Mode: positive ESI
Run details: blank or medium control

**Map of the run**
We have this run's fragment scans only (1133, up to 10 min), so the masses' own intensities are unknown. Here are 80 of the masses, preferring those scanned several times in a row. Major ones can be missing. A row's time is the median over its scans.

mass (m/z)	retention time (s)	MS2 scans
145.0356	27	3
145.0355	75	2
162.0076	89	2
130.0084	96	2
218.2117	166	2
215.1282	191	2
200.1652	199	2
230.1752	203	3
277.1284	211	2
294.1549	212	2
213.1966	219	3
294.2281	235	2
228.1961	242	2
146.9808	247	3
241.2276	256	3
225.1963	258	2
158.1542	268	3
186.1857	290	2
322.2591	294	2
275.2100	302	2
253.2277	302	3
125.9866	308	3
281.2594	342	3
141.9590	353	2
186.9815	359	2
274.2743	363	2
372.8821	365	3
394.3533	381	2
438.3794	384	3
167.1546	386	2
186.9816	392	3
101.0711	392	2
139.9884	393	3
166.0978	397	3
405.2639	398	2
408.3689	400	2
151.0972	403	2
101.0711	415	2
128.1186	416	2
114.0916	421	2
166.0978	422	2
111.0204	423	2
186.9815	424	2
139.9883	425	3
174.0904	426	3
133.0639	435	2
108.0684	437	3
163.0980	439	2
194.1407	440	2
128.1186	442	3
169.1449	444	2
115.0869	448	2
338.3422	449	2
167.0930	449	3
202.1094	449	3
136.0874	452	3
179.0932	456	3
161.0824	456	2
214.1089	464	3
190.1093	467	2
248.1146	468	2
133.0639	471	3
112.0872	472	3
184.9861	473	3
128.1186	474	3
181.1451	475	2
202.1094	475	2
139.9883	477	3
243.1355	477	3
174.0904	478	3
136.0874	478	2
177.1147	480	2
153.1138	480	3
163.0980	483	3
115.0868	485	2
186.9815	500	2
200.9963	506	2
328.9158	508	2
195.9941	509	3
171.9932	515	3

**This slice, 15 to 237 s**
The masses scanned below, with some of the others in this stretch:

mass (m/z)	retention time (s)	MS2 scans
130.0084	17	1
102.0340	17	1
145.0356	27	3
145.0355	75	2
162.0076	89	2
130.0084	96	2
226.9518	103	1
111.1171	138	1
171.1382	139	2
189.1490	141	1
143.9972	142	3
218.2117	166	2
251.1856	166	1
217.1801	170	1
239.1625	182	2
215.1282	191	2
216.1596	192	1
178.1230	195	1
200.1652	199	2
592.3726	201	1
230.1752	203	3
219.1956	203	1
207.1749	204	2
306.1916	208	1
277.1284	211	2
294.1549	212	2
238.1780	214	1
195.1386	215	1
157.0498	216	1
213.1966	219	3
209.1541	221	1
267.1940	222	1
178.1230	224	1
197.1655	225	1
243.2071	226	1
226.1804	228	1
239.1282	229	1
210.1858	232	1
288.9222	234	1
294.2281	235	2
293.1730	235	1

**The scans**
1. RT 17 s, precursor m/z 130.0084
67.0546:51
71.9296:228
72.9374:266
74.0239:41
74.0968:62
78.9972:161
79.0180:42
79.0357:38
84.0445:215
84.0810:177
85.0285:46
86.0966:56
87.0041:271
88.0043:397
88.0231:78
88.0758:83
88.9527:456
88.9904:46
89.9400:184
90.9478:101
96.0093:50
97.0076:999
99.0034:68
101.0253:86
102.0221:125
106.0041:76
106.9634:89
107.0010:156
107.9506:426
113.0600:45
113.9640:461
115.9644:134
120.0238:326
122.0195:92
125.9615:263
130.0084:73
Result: Formula: undetermined. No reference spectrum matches.

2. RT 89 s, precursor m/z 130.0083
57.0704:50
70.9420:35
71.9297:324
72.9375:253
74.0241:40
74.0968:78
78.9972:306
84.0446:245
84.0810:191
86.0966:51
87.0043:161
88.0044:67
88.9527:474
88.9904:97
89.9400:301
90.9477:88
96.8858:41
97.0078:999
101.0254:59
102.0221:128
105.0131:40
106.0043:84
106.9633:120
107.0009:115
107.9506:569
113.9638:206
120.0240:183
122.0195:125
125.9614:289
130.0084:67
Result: Formula: undetermined. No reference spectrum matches.

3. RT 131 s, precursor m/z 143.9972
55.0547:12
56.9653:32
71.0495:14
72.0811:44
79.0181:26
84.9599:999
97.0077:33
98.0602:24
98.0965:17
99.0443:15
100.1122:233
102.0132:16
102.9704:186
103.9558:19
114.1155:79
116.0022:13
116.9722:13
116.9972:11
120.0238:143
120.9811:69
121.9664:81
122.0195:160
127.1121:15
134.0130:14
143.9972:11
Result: Reads as inorganic or metal-containing ion. This scan alone may not settle the call.

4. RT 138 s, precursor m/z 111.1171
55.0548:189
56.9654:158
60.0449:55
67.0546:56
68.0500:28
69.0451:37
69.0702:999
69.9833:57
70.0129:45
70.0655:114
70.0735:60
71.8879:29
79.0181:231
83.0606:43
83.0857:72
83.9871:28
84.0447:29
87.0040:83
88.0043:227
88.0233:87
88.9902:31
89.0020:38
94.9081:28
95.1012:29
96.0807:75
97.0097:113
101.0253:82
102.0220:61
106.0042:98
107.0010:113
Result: Neutral losses: C3H6 to 69.0702, C4H8 to 55.0548. Fragments with one fitting formula: 83.0857 C6H11+, 69.0702 C5H9+, 67.0546 C5H7+, 55.0548 C4H7+. Formula: undetermined. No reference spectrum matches.

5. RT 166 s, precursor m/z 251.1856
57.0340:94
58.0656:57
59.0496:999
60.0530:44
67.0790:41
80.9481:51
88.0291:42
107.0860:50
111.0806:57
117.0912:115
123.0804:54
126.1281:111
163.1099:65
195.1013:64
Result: Ion C12H27O5+, likely [M+H]+ of C12H26O5; structure open. Class: Organooxygen compounds.
Assigned peaks:
57.0340 = C3H5O+
59.0496 = C3H7O+
107.0860 = C8H11+
111.0806 = C7H11O+
117.0912 = C6H13O2+
123.0804 = C8H11O+
Structure candidates for C12H26O5 [M+H]+, most likely first:
Tetrapropylene glycol, CC(O)COC(C)COC(C)COC(C)CO (0.48)
CC(O)COCC(C)OC(C)COCC(C)O (0.05)
1-[2-[2-(2-hydroxypropoxy)propoxy]propoxy]propan-2-ol, CC(O)COCC(C)OCC(C)OCC(C)O (0.04)
CC(O)COC(C)COCC(C)OCC(C)O (0.04)
other (0.39)

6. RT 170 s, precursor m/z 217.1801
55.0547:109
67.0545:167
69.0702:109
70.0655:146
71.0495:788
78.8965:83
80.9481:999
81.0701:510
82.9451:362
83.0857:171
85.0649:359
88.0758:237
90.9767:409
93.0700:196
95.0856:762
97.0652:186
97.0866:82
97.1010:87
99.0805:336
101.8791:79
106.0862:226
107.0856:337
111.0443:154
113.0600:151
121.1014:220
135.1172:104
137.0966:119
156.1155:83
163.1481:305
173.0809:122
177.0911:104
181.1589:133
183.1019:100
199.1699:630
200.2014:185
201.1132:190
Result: Neutral losses: H2O to 199.1699, 2 H2O to 181.1589, 3 H2O to 163.1481. Fragments with one fitting formula: 99.0805 C6H11O+, 97.1010 C7H13+, 85.0649 C5H9O+, 83.0857 C6H11+, 71.0495 C4H7O+, 69.0702 C5H9+, 55.0547 C4H7+. Formula: undetermined. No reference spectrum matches.

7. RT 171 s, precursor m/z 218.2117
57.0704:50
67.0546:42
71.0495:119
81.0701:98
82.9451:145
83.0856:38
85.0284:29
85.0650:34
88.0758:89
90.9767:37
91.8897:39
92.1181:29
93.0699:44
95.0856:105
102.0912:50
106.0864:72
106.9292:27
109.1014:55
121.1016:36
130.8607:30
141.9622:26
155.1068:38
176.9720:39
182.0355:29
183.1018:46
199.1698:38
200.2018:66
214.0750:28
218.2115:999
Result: Composition C12H28NO2+; not identified further.
Assigned peaks:
57.0704 = C4H9+
67.0546 = C5H7+
71.0495 = C4H7O+
81.0701 = C6H9+
83.0856 = C6H11+
85.0650 = C5H9O+
93.0699 = C7H9+
95.0856 = C7H11+
109.1014 = C8H13+
200.2018 = C12H26NO+ (H2O lost)
218.2115 = precursor

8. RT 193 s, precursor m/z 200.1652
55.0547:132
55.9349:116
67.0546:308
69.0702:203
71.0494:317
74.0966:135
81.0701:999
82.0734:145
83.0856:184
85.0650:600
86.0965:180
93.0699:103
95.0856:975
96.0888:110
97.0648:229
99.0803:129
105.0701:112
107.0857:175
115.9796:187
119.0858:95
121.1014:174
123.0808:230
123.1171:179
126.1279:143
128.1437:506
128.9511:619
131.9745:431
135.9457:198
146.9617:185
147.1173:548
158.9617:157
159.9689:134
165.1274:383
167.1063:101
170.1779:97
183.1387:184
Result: Composition C11H22NO2+; not identified further.
Assigned peaks:
55.0547 = C4H7+
67.0546 = C5H7+
69.0702 = C5H9+
71.0494 = C4H7O+
81.0701 = C6H9+
83.0856 = C6H11+
85.0650 = C5H9O+
93.0699 = C7H9+
95.0856 = C7H11+
97.0648 = C6H9O+
99.0803 = C6H11O+
105.0701 = C8H9+
107.0857 = C8H11+
119.0858 = C9H11+
121.1014 = C9H13+
123.0808 = C8H11O+
123.1171 = C9H15+ (C2H7NO2 lost)
147.1173 = C11H15+ (2 H2O + NH3 lost)
165.1274 = C11H17O+ (H2O + NH3 lost)
183.1387 = C11H19O2+ (NH3 lost)

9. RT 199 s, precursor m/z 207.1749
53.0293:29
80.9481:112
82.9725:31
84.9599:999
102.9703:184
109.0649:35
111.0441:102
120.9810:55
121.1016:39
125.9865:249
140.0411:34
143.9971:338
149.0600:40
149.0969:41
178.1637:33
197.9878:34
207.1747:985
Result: Composition C14H23O+; not identified further. This scan alone may not settle the call. Some main peaks are unassigned, so the spectrum may be mixed.

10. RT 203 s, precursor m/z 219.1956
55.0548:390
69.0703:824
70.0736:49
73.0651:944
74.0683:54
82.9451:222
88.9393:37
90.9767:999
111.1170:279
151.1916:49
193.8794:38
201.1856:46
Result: Ion C12H27O3+, likely [M+H]+ of C12H26O3; structure open.
Assigned peaks:
55.0548 = C4H7+
69.0703 = C5H9+
73.0651 = C4H9O+
111.1170 = C8H15+
201.1856 = C12H25O2+ (H2O lost)
Structure candidates for C12H26O3 [M+H]+, most likely first:
8-(4-hydroxybutoxy)octan-1-ol, OCCCCCCCCOCCCCO (0.11)
other (0.89)

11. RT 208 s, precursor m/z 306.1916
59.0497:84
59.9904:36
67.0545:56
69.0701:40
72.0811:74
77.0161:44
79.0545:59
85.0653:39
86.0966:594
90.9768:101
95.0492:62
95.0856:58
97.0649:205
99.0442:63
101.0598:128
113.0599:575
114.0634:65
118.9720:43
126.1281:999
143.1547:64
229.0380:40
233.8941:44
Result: Composition C14H28NO6+; not identified further.
Assigned peaks:
59.0497 = C3H7O+
67.0545 = C5H7+
79.0545 = C6H7+
95.0492 = C6H7O+
95.0856 = C7H11+
97.0649 = C6H9O+
99.0442 = C5H7O2+
101.0598 = C5H9O2+
113.0599 = C6H9O2+

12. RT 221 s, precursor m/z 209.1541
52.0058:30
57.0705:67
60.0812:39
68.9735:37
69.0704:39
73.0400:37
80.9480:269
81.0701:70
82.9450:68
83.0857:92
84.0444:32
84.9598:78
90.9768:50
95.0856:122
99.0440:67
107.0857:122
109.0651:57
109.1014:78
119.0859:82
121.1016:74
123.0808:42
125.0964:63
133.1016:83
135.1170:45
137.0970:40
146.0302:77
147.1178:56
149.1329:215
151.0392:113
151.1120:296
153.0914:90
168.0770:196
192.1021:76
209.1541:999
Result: Composition C13H21O2+; not identified further.
Assigned peaks:
57.0705 = C4H9+
69.0704 = C5H9+
81.0701 = C6H9+
83.0857 = C6H11+
95.0856 = C7H11+
99.0440 = C5H7O2+
107.0857 = C8H11+
109.0651 = C7H9O+
109.1014 = C8H13+
119.0859 = C9H11+ (C4H10O2 lost)
121.1016 = C9H13+ (C4H8O2 lost)
123.0808 = C8H11O+ (C5H10O lost)
125.0964 = C8H13O+ (C5H8O lost)
133.1016 = C10H13+ (C3H8O2 lost)
135.1170 = C10H15+ (C3H6O2 lost)
137.0970 = C9H13O+ (C4H8O lost)
147.1178 = C11H15+ (C2H6O2 lost)
149.1329 = C11H17+ (C2H4O2 lost)
151.1120 = C10H15O+ (C3H6O lost)
153.0914 = C9H13O2+ (C4H8 lost)
209.1541 = precursor

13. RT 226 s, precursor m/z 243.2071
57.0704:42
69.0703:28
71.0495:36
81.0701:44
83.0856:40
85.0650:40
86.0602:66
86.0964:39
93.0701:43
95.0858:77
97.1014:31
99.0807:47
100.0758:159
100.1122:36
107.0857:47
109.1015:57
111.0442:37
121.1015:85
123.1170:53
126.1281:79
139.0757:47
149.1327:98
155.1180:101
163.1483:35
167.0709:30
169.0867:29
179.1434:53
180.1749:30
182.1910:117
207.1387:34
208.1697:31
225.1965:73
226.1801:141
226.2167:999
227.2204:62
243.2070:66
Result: Ion formula probably C13H27N2O2+. Some main peaks are unassigned, so the spectrum may be mixed.

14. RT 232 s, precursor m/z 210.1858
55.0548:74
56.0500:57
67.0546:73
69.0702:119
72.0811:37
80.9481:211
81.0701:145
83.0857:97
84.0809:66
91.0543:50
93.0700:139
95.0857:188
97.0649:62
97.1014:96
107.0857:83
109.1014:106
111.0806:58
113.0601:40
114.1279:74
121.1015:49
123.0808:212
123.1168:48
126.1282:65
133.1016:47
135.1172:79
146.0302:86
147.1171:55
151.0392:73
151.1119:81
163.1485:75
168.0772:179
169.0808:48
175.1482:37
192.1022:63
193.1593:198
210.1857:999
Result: Composition C13H24NO+; not identified further.
Assigned peaks:
55.0548 = C4H7+
56.0500 = C3H6N+
67.0546 = C5H7+
69.0702 = C5H9+
72.0811 = C4H10N+
81.0701 = C6H9+
83.0857 = C6H11+
84.0809 = C5H10N+
91.0543 = C7H7+
93.0700 = C7H9+
95.0857 = C7H11+
97.0649 = C6H9O+
97.1014 = C7H13+
107.0857 = C8H11+
109.1014 = C8H13+
111.0806 = C7H11O+ (C6H13N lost)
114.1279 = C7H16N+ (C6H8O lost)
121.1015 = C9H13+ (C4H11NO lost)
123.0808 = C8H11O+ (C5H13N lost)
123.1168 = C9H15+ (C4H9NO lost)
126.1282 = C8H16N+ (C5H8O lost)
133.1016 = C10H13+
135.1172 = C10H15+ (C3H9NO lost)
147.1171 = C11H15+
151.1119 = C10H15O+ (C3H9N lost)
163.1485 = C12H19+ (CH5NO lost)
175.1482 = C13H19+ (H2O + NH3 lost)
193.1593 = C13H21O+ (NH3 lost)
210.1857 = precursor

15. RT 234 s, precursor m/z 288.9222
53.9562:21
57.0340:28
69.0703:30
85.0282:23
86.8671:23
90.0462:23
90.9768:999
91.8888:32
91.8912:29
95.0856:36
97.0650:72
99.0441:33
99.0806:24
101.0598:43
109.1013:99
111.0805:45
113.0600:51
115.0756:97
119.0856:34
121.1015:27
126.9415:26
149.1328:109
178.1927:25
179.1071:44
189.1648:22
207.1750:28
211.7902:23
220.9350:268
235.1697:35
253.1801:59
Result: Reads as inorganic or metal-containing ion. This scan alone may not settle the call.

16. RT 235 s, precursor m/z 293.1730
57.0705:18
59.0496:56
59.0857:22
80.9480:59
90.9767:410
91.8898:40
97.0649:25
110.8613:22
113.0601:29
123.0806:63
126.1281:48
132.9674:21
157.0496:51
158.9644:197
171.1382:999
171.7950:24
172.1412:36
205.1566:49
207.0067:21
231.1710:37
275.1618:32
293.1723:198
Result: Ion C15H26NaO4+, likely [M+Na]+ of C15H26O4; structure open. Another ion of the same compound would help confirm this.
Assigned peaks:
59.0496 = C3H7O+
123.0806 = C8H11O+
157.0496 = C7H9O4+
171.1382 = C10H19O2+
205.1566 = C12H22NaO+ (C3H4O3 lost)
293.1723 = precursor

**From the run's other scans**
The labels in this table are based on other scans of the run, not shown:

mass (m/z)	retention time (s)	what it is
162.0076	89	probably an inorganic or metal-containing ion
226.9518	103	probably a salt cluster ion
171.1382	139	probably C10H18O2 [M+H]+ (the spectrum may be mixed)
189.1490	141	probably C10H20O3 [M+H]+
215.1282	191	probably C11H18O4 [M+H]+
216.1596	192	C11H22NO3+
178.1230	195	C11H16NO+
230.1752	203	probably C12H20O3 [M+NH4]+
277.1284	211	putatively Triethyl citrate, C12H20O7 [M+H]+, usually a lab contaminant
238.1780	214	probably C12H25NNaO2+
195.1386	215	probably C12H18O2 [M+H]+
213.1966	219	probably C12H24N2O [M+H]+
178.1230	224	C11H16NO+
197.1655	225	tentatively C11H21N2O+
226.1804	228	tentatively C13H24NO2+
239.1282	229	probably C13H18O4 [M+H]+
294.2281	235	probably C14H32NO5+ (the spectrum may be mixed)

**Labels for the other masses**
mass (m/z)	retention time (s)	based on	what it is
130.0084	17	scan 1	not assigned
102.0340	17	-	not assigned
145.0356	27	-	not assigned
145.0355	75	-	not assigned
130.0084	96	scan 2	not assigned
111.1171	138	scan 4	not assigned
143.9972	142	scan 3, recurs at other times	probably an inorganic or metal-containing ion (perhaps background, or a peak's tail)
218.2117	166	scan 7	C12H28NO2+
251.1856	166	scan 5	probably C12H26O5 [M+H]+
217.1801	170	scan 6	not assigned
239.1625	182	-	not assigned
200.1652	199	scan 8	C11H22NO2+
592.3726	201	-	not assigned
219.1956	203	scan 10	probably C12H26O3 [M+H]+
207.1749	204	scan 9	probably C14H23O+ (the spectrum may be mixed)
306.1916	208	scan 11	C14H28NO6+
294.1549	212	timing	probably [M+NH4]+ of the molecule that gives 277.1284 (putatively Triethyl citrate), usually a lab contaminant
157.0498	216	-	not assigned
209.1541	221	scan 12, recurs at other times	C13H21O2+ (perhaps background, or a peak's tail)
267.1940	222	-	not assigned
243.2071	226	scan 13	tentatively C13H27N2O2+ (the spectrum may be mixed)
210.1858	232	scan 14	C13H24NO+
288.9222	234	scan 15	probably an inorganic or metal-containing ion
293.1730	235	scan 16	probably C15H26O4 [M+Na]+

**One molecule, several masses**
- At 211 s, 2 masses probably come from one molecule, putatively Triethyl citrate (C12H20O7), usually a lab contaminant: 277.1284 [M+H]+ and 294.1549 [M+NH4]+.